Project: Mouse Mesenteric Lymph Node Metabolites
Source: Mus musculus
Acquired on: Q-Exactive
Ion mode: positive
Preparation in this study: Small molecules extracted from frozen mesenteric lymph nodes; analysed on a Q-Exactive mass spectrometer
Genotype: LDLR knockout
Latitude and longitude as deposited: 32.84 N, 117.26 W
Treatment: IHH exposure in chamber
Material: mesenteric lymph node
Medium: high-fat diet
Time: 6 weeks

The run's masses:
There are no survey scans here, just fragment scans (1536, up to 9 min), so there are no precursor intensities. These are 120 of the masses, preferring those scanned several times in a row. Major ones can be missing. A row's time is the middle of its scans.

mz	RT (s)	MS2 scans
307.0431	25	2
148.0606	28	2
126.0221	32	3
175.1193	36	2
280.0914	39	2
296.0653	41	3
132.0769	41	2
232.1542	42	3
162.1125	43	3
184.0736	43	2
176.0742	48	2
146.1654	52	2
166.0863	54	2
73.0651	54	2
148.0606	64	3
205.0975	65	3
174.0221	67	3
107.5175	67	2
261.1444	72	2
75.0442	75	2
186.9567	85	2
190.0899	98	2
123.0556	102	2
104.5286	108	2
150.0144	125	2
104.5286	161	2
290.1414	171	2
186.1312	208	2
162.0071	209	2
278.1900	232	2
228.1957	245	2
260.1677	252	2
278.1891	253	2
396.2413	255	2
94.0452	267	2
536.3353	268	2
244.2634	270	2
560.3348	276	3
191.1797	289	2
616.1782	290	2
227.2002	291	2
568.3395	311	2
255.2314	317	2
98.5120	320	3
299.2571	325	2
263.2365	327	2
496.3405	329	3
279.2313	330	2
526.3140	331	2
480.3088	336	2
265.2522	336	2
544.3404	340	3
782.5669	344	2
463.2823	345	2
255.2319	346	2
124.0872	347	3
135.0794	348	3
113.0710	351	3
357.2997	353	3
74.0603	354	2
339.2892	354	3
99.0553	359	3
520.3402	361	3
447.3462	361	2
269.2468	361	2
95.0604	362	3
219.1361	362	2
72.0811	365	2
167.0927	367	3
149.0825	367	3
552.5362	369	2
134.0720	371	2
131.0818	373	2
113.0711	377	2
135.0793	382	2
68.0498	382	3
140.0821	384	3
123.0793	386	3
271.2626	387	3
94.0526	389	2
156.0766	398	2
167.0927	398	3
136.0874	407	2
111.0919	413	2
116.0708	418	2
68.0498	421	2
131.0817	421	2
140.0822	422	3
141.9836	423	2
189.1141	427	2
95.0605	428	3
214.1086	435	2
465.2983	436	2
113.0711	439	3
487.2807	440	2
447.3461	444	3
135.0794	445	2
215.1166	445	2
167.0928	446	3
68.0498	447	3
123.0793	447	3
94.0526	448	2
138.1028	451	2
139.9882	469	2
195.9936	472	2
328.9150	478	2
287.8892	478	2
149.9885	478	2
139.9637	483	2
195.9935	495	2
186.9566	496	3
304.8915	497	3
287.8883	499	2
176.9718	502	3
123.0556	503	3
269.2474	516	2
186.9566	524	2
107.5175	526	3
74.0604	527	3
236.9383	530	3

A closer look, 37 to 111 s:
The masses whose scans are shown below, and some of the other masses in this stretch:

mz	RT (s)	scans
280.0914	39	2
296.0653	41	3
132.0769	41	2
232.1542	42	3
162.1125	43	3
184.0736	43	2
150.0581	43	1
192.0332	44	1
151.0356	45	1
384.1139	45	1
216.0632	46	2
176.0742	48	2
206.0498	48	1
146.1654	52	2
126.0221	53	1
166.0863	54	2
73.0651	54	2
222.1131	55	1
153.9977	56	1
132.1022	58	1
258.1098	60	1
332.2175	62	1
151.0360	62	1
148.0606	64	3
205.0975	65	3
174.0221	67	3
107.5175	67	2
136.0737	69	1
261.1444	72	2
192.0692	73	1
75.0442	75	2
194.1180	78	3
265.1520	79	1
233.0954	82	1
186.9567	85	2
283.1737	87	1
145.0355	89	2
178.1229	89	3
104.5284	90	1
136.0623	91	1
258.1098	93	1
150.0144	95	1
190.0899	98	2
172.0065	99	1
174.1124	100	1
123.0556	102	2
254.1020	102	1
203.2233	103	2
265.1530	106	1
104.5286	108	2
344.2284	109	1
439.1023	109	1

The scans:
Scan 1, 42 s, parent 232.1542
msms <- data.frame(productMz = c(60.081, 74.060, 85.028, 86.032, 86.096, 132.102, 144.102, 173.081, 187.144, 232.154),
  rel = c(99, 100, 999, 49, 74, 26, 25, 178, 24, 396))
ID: [M+H]+ of CAR 4:0, C11H21NO4; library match, given at the level the spectrum supports.
Assigned peaks: m/z 60.081 C3H10N+; m/z 85.028 C4H5O2+; m/z 144.102 C7H14NO2+ (C4H8O2 lost); m/z 173.081 C8H13O4+ (C3H9N lost); m/z 232.154 C11H22NO4+ precursor

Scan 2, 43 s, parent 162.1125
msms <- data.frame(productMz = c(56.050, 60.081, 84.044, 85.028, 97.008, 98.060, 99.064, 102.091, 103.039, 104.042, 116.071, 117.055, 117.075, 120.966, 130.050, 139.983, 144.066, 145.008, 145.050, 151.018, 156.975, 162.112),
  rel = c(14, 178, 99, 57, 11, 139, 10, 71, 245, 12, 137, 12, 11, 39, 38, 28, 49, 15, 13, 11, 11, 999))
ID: Ion formula C7H16NO3+; adduct and structure open.
Assigned peaks: m/z 56.050 C3H6N+; m/z 60.081 C3H10N+; m/z 84.044 C4H6NO+; m/z 85.028 C4H5O2+; m/z 98.060 C5H8NO+; m/z 102.091 C5H12NO+ (C2H4O2 lost); m/z 103.039 C4H7O3+ (C3H9N lost); m/z 116.071 C5H10NO2+ (C2H6O lost); m/z 117.055 C5H9O3+ (C2H7N lost); m/z 162.112 C7H16NO3+ precursor

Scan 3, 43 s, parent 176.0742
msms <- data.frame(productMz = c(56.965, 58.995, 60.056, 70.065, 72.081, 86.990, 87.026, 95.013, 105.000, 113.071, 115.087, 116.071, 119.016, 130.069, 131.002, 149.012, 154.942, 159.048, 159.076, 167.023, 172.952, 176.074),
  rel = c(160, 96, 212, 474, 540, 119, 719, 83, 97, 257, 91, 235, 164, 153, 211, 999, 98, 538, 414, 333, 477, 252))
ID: C7H14NO2S+; most likely C7H13NO2S as [M+H]+. No structure assigned.
Chance of each structure for C7H13NO2S [M+H]+: 2-propyl-1,3-thiazolidine-4-carboxylic acid, CCCC1NC(C(=O)O)CS1: 11%; 2-propan-2-yl-1,3-thiazolidine-4-carboxylic acid, CC(C)C1NC(C(=O)O)CS1: 5%; other: 84%
Assigned peaks: m/z 58.995 C2H3S+; m/z 70.065 C4H8N+; m/z 72.081 C4H10N+; m/z 86.990 C3H3OS+ (C4H11NO lost); m/z 87.026 C4H7S+ (C3H7NO2 lost); m/z 95.013 C5H3O2+; m/z 105.000 C3H5O2S+ (C4H9N lost); m/z 116.071 C5H10NO2+ (C2H4S lost); m/z 119.016 C4H7O2S+ (C3H7N lost); m/z 130.069 C6H12NS+ (CH2O2 lost); m/z 159.048 C7H11O2S+ (NH3 lost); m/z 176.074 C7H14NO2S+ precursor

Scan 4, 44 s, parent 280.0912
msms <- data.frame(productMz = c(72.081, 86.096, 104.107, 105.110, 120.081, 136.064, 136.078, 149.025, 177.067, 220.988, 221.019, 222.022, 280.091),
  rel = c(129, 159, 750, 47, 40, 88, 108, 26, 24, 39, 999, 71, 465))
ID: Likely Glycero-3-phosphocholine, C[N+](C)(C)CCOP(=O)([O-])OCC(O)CO or a close isomer (C8H20NO6P, [M+Na]+).
Chance of each structure for C8H20NO6P [M+Na]+: Glycero-3-phosphocholine, C[N+](C)(C)CCOP(=O)([O-])OCC(O)CO: 42%; beta-glycerylphosphocholine, C[N+](C)(C)CCOP(=O)([O-])OC(CO)CO: 4%; other: 54%
Assigned peaks: m/z 72.081 C4H10N+; m/z 86.096 C5H12N+; m/z 104.107 C5H14NO+; m/z 221.019 C5H11NaO6P+ (C3H9N lost); m/z 280.091 C8H20NNaO6P+ precursor

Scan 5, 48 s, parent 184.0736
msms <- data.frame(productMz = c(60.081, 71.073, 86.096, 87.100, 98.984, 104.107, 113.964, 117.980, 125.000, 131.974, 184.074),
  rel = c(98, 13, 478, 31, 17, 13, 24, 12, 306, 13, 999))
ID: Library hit: Phosphocholine; C5H15NO4P; [M]+; C[N+](C)(C)CCOP(=O)(O)O.
Assigned peaks: m/z 60.081 C3H10N+ protonated trimethylamine; m/z 86.096 C5H12N+ (H3PO4 lost); m/z 98.984 H4O4P+ (C5H11N lost); m/z 104.107 C5H14NO+ choline; m/z 125.000 C2H6O4P+ (C3H9N lost); m/z 184.074 C5H15NO4P+ precursor

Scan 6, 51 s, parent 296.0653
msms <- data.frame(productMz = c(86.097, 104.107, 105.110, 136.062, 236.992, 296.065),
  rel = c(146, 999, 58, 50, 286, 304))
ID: Comes out with scan 4, and the two masses fit one molecule, C8H20NO6P, as [M+Na]+ there and [M+K]+ here. Glycero-3-phosphocholine, C[N+](C)(C)CCOP(=O)([O-])OCC(O)CO; C8H20NO6P, [M+K]+. No standard was run. Likely class: Glycerophospholipids.
Chance of each structure for C8H20NO6P [M+K]+: Glycero-3-phosphocholine, C[N+](C)(C)CCOP(=O)([O-])OCC(O)CO: 95%; other: 5%
Assigned peaks: m/z 86.097 C5H12N+; m/z 104.107 C5H14NO+ choline; m/z 236.992 C5H11KO6P+ (*CCOP(=O)([O-])OCC(O)CO); m/z 296.065 C8H20KNO6P+ precursor

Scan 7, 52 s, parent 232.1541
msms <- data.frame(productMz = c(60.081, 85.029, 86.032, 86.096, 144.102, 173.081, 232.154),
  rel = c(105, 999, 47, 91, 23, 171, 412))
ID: C11H21NO4, seen as [M+H]+: CAR 4:0.
Assigned peaks: m/z 60.081 C3H10N+; m/z 85.029 C4H5O2+; m/z 144.102 C7H14NO2+ (C4H8O2 lost); m/z 173.081 C8H13O4+ (C3H9N lost); m/z 232.154 C11H22NO4+ precursor

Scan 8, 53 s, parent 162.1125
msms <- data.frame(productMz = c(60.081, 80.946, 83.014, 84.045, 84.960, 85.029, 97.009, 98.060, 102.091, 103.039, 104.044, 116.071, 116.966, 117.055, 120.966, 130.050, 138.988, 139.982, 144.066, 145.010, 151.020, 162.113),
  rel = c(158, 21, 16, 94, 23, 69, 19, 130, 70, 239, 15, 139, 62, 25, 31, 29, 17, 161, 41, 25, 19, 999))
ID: Ion formula C7H16NO3+; adduct and structure open.
Assigned peaks: m/z 60.081 C3H10N+; m/z 83.014 C4H3O2+; m/z 84.045 C4H6NO+; m/z 85.029 C4H5O2+; m/z 98.060 C5H8NO+; m/z 102.091 C5H12NO+ (C2H4O2 lost); m/z 103.039 C4H7O3+ (C3H9N lost); m/z 116.071 C5H10NO2+ (C2H6O lost); m/z 117.055 C5H9O3+ (C2H7N lost); m/z 162.113 C7H16NO3+ precursor

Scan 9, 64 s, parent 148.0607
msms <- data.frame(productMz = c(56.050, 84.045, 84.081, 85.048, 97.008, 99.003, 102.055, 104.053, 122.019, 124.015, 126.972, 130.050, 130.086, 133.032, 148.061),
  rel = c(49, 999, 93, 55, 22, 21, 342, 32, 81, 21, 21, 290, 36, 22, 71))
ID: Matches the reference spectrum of glutamic acid. Formula C5H9NO4, ion [M+H]+, structure C(N)(CCC(=O)O)C(=O)O. Stereochemistry is not determined.
Assigned peaks: m/z 56.050 C3H6N+ (C2H4O4 lost); m/z 84.045 C4H6NO+ (CH2O2 + H2O lost); m/z 102.055 C4H8NO2+ (CH2O2 lost); m/z 130.050 C5H8NO3+ (H2O lost); m/z 148.061 C5H10NO4+ precursor

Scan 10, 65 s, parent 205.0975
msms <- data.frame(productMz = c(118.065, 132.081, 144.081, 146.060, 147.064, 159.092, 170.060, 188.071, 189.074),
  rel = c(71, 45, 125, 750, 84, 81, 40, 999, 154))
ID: [M+H]+ of Tryptophan (C11H12N2O2); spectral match. NC(Cc1c[nH]c2ccccc12)C(=O)O Could also be O=C(O)CNCc1c[nH]c2ccccc12.
Assigned peaks: m/z 118.065 C8H8N+ (C3H5NO2 lost); m/z 132.081 C9H10N+ (C2H3NO2 lost); m/z 144.081 C10H10N+ (CH3NO2 lost); m/z 146.060 C9H8NO+ (C2H5NO lost); m/z 159.092 C10H11N2+ (CH2O2 lost); m/z 170.060 C11H8NO+ (H2O + NH3 lost); m/z 188.071 C11H10NO2+ (NH3 lost)

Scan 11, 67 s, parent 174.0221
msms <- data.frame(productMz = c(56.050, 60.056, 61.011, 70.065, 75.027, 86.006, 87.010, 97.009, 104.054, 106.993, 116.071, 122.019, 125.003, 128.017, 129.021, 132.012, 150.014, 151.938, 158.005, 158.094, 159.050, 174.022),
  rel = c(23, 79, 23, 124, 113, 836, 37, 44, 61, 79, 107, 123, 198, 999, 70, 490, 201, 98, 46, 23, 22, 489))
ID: C6H8NO3S+; most likely C6H7NO3S as [M+H]+. No structure assigned.
Chance of each structure for C6H7NO3S [M+H]+: CC(=O)C1=NC(C(=O)O)CS1 (in silico): 17%; 7-oxo-4-thia-1-azabicyclo[3.2.0]heptane-2-carboxylic acid, O=C(O)C1CSC2CC(=O)N21: 11%; 7-oxo-4-thia-1-azabicyclo[3.2.0]heptane-3-carboxylic acid, O=C(O)C1CN2C(=O)CC2S1: 4%; other: 68%
Assigned peaks: m/z 70.065 C4H8N+; m/z 75.027 C3H7S+ (C3HNO3 lost); m/z 86.006 C3H4NS+ (C3H4O3 lost); m/z 128.017 C5H6NOS+ (CH2O2 lost); m/z 132.012 C4H6NO2S+ (C2H2O lost); m/z 174.022 C6H8NO3S+ precursor

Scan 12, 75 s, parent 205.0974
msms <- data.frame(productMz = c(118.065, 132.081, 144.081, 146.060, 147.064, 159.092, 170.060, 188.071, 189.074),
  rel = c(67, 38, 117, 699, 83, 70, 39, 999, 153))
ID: C11H12N2O2, seen as [M+H]+. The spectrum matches Tryptophan, NC(Cc1c[nH]c2ccccc12)C(=O)O (MSI level 2). Ambiguous: O=C(O)CNCc1c[nH]c2ccccc12 fits too.
Assigned peaks: m/z 118.065 C8H8N+ (C3H5NO2 lost); m/z 132.081 C9H10N+ (C2H3NO2 lost); m/z 144.081 C10H10N+ (CH3NO2 lost); m/z 146.060 C9H8NO+ (C2H5NO lost); m/z 159.092 C10H11N2+ (CH2O2 lost); m/z 170.060 C11H8NO+ (H2O + NH3 lost); m/z 188.071 C11H10NO2+ (NH3 lost)

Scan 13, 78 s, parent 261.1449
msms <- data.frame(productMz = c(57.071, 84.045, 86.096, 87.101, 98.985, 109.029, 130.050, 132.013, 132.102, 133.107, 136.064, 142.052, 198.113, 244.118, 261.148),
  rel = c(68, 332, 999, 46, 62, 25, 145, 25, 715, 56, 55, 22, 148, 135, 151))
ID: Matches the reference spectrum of gamma-Glutamylleucine. Formula C11H20N2O5, ion [M+H]+, structure CC(C)CC(NC(=O)CCC(N)C(=O)O)C(=O)O. Regioisomers cannot be ruled out by MS2.
Assigned peaks: m/z 84.045 C4H6NO+; m/z 86.096 C5H12N+; m/z 130.050 C5H8NO3+; m/z 132.102 C6H14NO2+; m/z 198.113 C10H16NO3+ (CH5NO2 lost); m/z 244.118 C11H18NO5+ (NH3 lost)

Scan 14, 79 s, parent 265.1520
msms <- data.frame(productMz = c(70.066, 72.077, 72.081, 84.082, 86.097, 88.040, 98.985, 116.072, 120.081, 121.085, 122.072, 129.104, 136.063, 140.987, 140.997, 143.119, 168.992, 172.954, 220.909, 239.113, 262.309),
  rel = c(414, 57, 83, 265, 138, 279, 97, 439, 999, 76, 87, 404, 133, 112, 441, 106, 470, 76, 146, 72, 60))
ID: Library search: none. No formula scored well. Low-mass fragments fit 116.072 C5H10NO2+, 88.040 C3H6NO2+, 86.097 C5H12N+, 84.082 C5H10N+, 72.081 C4H10N+, 70.066 C4H8N+. Commonly read as 84.082 (lysine or pipecolate immonium), 70.066 (proline immonium), though other structures fit.

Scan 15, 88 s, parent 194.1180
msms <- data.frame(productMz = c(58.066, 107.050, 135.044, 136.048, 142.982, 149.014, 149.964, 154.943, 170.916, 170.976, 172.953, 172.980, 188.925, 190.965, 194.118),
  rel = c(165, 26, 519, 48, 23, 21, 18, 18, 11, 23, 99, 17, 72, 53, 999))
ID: Ion formula C11H16NO2+; adduct and structure open.
Chance of each structure for C11H16NO2 [M]+: (4-carboxyphenyl)methyl-trimethylazanium, C[N+](C)(C)Cc1ccc(C(=O)O)cc1: 15%; C[N+](C)(C)CC(=O)c1ccc(O)cc1 (in silico): 7%; other: 78%
Assigned peaks: m/z 58.066 C3H8N+; m/z 107.050 C7H7O+ (C4H9NO lost); m/z 135.044 C8H7O2+ (C3H9N lost); m/z 194.118 C11H16NO2+ precursor

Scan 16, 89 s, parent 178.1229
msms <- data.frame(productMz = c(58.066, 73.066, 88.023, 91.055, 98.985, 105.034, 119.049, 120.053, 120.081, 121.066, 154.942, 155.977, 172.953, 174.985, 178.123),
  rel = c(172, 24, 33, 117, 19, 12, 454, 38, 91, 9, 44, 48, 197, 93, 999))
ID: Ion formula C11H16NO+; adduct and structure open.
Chance of each structure for C11H16NO [M]+: (2-formylphenyl)methyl-trimethylazanium, C[N+](C)(C)Cc1ccccc1C=O: 28%; (3-formylphenyl)methyl-trimethylazanium, C[N+](C)(C)Cc1cccc(C=O)c1: 22%; trimethyl(phenacyl)azanium, C[N+](C)(C)CC(=O)c1ccccc1: 10%; other: 40%
Assigned peaks: m/z 58.066 C3H8N+; m/z 73.066 C4H9O+; m/z 91.055 C7H7+ (C4H9NO lost); m/z 119.049 C8H7O+ (C3H9N lost); m/z 120.081 C8H10N+ (C3H6O lost); m/z 178.123 C11H16NO+ precursor

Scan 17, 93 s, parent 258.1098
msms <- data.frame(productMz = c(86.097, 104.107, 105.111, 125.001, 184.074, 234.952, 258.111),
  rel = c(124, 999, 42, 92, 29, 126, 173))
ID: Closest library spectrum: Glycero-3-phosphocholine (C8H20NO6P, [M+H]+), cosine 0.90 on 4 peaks; too weak to name it. Ranked ion formulas (unconfirmed): C10H21KNO4+ 0.11. Low-mass fragments fit 104.107 C5H14NO+, 86.097 C5H12N+. Commonly read as 104.107 (choline), though other structures fit.

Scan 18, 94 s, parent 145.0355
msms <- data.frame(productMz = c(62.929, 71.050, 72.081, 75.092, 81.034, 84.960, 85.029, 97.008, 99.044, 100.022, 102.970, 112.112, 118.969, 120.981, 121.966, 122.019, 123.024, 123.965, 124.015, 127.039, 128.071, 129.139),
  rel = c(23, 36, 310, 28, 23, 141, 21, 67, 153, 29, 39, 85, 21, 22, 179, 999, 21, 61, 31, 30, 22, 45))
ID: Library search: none. No formula scored well.

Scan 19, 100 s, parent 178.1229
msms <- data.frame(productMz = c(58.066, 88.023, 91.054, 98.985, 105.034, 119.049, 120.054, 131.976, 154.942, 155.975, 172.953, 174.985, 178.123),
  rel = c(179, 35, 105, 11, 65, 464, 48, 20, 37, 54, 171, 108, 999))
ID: Ion formula C11H16NO+; adduct and structure open.
Chance of each structure for C11H16NO [M]+: (2-formylphenyl)methyl-trimethylazanium, C[N+](C)(C)Cc1ccccc1C=O: 28%; (3-formylphenyl)methyl-trimethylazanium, C[N+](C)(C)Cc1cccc(C=O)c1: 22%; trimethyl(phenacyl)azanium, C[N+](C)(C)CC(=O)c1ccccc1: 10%; other: 40%
Assigned peaks: m/z 58.066 C3H8N+; m/z 91.054 C7H7+ (C4H9NO lost); m/z 105.034 C7H5O+ (C4H11N lost); m/z 119.049 C8H7O+ (C3H9N lost); m/z 178.123 C11H16NO+ precursor

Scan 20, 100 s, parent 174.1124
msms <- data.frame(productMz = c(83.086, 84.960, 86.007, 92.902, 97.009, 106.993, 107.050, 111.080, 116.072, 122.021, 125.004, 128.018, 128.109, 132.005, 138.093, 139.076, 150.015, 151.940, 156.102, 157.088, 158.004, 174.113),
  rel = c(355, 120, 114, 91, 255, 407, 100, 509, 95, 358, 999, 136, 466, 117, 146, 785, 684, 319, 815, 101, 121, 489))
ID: Ion formula C8H16NO3+; adduct and structure open.

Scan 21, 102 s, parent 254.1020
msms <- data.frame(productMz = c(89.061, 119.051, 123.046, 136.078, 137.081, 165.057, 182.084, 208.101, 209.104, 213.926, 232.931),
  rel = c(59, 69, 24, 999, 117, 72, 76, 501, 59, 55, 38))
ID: Ion formula C12H16NO5+; adduct and structure open. A better scan would help confirm this. Much of the strong signal is not assigned to this ion.

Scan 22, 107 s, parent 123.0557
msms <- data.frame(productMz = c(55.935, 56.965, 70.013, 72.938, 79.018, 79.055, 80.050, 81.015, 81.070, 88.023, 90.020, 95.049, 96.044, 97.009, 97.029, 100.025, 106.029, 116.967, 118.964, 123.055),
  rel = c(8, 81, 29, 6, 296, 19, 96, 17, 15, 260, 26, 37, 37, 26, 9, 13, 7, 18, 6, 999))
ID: C6H7N2O+; most likely C6H6N2O as [M+H]+. No structure assigned.
Chance of each structure for C6H6N2O [M+H]+: Nicotinamide, NC(=O)c1cccnc1: 41%; other: 59%
Assigned peaks: m/z 79.018 C5H3O+ (CH4N2 lost); m/z 80.050 C5H6N+ (HNCO lost); m/z 96.044 C5H6NO+ (HCN lost); m/z 123.055 C6H7N2O+ precursor

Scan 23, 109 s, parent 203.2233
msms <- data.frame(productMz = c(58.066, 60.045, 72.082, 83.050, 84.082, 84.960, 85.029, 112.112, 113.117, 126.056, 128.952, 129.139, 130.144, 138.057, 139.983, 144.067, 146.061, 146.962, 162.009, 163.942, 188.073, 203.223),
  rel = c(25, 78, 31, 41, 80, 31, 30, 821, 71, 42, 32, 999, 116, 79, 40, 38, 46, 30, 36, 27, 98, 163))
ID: [M+H]+ of C10H26N4: Spermine, NCCCNCCCCNCCCN, or an isomer much like it.
Chance of each structure for C10H26N4 [M+H]+: Spermine, NCCCNCCCCNCCCN: 45%; other: 55%
Assigned peaks: m/z 84.082 C5H10N+; m/z 129.139 C7H17N2+ (C3H10N2 lost); m/z 203.223 C10H27N4+ precursor

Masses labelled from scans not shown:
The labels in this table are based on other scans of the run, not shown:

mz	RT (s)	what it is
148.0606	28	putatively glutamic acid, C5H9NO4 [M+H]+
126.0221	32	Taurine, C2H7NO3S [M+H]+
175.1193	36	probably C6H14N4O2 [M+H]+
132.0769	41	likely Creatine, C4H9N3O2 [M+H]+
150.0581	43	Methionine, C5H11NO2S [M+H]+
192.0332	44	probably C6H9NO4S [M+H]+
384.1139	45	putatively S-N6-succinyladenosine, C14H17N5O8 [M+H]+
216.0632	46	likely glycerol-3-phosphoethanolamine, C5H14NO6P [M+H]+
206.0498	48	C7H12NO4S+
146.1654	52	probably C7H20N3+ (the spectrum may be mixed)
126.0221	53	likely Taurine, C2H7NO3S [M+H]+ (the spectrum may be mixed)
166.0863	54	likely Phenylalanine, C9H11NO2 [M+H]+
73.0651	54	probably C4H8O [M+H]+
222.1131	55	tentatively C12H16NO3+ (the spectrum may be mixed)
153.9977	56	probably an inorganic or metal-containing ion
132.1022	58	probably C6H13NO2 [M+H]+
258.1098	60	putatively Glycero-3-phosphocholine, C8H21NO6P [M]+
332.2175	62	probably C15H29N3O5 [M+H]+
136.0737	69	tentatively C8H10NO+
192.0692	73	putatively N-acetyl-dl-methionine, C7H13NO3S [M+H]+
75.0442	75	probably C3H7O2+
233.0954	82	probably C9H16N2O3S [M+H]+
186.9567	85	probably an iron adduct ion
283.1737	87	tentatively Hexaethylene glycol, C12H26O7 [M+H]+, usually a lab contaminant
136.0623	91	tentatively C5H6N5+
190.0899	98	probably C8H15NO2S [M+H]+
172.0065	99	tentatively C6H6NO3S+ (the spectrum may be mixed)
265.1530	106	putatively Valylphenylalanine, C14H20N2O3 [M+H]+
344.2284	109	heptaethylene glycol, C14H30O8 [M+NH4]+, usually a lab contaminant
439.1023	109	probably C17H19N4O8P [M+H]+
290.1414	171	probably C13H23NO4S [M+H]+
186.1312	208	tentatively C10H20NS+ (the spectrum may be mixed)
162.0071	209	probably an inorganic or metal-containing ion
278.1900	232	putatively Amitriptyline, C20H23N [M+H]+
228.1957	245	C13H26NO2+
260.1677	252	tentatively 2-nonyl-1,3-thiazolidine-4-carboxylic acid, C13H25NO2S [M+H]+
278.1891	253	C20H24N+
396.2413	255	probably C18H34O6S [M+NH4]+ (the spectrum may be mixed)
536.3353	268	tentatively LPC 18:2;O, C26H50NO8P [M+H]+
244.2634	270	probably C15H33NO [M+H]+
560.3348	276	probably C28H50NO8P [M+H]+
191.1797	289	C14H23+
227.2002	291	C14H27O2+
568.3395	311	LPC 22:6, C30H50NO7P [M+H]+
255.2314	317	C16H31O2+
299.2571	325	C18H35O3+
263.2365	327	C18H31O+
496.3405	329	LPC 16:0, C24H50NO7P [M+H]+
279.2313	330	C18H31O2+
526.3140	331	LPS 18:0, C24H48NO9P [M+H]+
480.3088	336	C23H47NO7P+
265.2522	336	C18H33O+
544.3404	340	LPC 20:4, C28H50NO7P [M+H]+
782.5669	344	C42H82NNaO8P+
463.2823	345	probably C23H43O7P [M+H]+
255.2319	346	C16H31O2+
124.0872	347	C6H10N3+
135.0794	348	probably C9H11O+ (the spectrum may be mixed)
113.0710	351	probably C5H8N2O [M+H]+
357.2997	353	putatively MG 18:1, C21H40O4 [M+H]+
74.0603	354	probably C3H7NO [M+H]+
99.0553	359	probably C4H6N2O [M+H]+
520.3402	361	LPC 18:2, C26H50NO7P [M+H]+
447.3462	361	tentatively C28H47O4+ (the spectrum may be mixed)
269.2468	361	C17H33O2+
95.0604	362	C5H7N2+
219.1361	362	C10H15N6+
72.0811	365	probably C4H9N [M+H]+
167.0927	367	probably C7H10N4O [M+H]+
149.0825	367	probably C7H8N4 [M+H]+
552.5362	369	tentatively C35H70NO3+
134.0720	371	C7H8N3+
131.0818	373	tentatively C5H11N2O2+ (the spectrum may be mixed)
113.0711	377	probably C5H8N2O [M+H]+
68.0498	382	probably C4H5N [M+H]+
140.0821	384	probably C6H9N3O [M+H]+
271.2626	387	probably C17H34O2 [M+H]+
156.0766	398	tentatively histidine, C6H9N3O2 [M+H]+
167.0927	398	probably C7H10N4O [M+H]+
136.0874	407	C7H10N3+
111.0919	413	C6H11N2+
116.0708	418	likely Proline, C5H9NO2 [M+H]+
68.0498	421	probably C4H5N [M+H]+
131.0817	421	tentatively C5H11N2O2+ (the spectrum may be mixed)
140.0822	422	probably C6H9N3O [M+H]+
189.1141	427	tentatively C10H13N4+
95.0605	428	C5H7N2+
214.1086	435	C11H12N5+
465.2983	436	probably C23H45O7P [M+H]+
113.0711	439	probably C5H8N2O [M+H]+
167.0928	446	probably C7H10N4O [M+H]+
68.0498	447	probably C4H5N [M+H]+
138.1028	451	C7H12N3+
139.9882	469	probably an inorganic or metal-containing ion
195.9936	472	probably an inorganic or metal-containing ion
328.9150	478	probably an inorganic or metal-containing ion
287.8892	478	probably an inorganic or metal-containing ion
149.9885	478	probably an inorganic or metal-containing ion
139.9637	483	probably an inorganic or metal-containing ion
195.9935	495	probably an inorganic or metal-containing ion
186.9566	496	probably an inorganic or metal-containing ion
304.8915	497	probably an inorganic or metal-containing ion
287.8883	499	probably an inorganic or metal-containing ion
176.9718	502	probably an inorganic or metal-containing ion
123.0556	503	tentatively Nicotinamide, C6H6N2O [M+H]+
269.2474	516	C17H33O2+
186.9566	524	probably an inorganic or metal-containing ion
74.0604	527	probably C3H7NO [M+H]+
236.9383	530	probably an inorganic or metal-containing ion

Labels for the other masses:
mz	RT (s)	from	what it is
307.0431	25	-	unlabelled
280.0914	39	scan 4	likely Glycero-3-phosphocholine or an isomer, C8H20NO6P [M+Na]+
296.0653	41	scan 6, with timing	probably [M+K]+ of the molecule that gives 280.0914 (likely Glycero-3-phosphocholine or an isomer)
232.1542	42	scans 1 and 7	putatively CAR 4:0, C11H21NO4 [M+H]+
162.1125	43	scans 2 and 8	C7H16NO3+
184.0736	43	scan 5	putatively Phosphocholine, C5H15NO4P [M]+
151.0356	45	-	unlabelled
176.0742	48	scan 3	probably C7H13NO2S [M+H]+
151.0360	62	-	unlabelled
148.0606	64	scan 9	putatively glutamic acid, C5H9NO4 [M+H]+
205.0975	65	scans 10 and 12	putatively Tryptophan or an isomer, C11H12N2O2 [M+H]+
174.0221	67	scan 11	probably C6H7NO3S [M+H]+
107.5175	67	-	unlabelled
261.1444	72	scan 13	putatively gamma-Glutamylleucine or an isomer, C11H20N2O5 [M+H]+
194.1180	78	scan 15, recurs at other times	C11H16NO2+ (perhaps background, or a peak's tail)
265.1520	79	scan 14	unlabelled
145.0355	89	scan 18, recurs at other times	unlabelled (perhaps background, or a peak's tail)
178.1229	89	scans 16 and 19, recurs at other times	C11H16NO+ (perhaps background, or a peak's tail)
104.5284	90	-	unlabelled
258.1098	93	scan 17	unlabelled
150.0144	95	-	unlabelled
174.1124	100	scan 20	probably C8H16NO3+
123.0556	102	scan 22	probably C6H6N2O [M+H]+
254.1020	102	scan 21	probably C12H16NO5+ (the spectrum may be mixed)
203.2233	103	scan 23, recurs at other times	Spermine or an isomer, C10H26N4 [M+H]+ (perhaps background, or a peak's tail)
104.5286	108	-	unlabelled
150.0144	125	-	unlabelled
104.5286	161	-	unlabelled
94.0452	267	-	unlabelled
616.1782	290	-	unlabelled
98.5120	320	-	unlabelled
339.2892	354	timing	probably [M+H-H2O]+ of the molecule that gives 357.2997 (putatively MG 18:1)
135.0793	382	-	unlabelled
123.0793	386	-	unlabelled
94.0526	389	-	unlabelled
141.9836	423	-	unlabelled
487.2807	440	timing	probably [M+Na]+ of the molecule that gives 465.2983 (C23H45O7P)
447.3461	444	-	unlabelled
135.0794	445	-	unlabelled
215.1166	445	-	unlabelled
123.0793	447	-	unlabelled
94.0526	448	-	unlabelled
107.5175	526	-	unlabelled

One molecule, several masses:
- At 39 s, 2 masses probably come from one molecule, likely Glycero-3-phosphocholine or an isomer (C8H20NO6P): 280.0914 [M+Na]+ and 296.0653 [M+K]+.
- At 353 s, 2 masses probably come from one molecule, putatively MG 18:1 (C21H40O4): 357.2997 [M+H]+ and 339.2892 [M+H-H2O]+.
- At 436 s, 2 masses probably come from one molecule, C23H45O7P: 465.2983 [M+H]+ and 487.2807 [M+Na]+.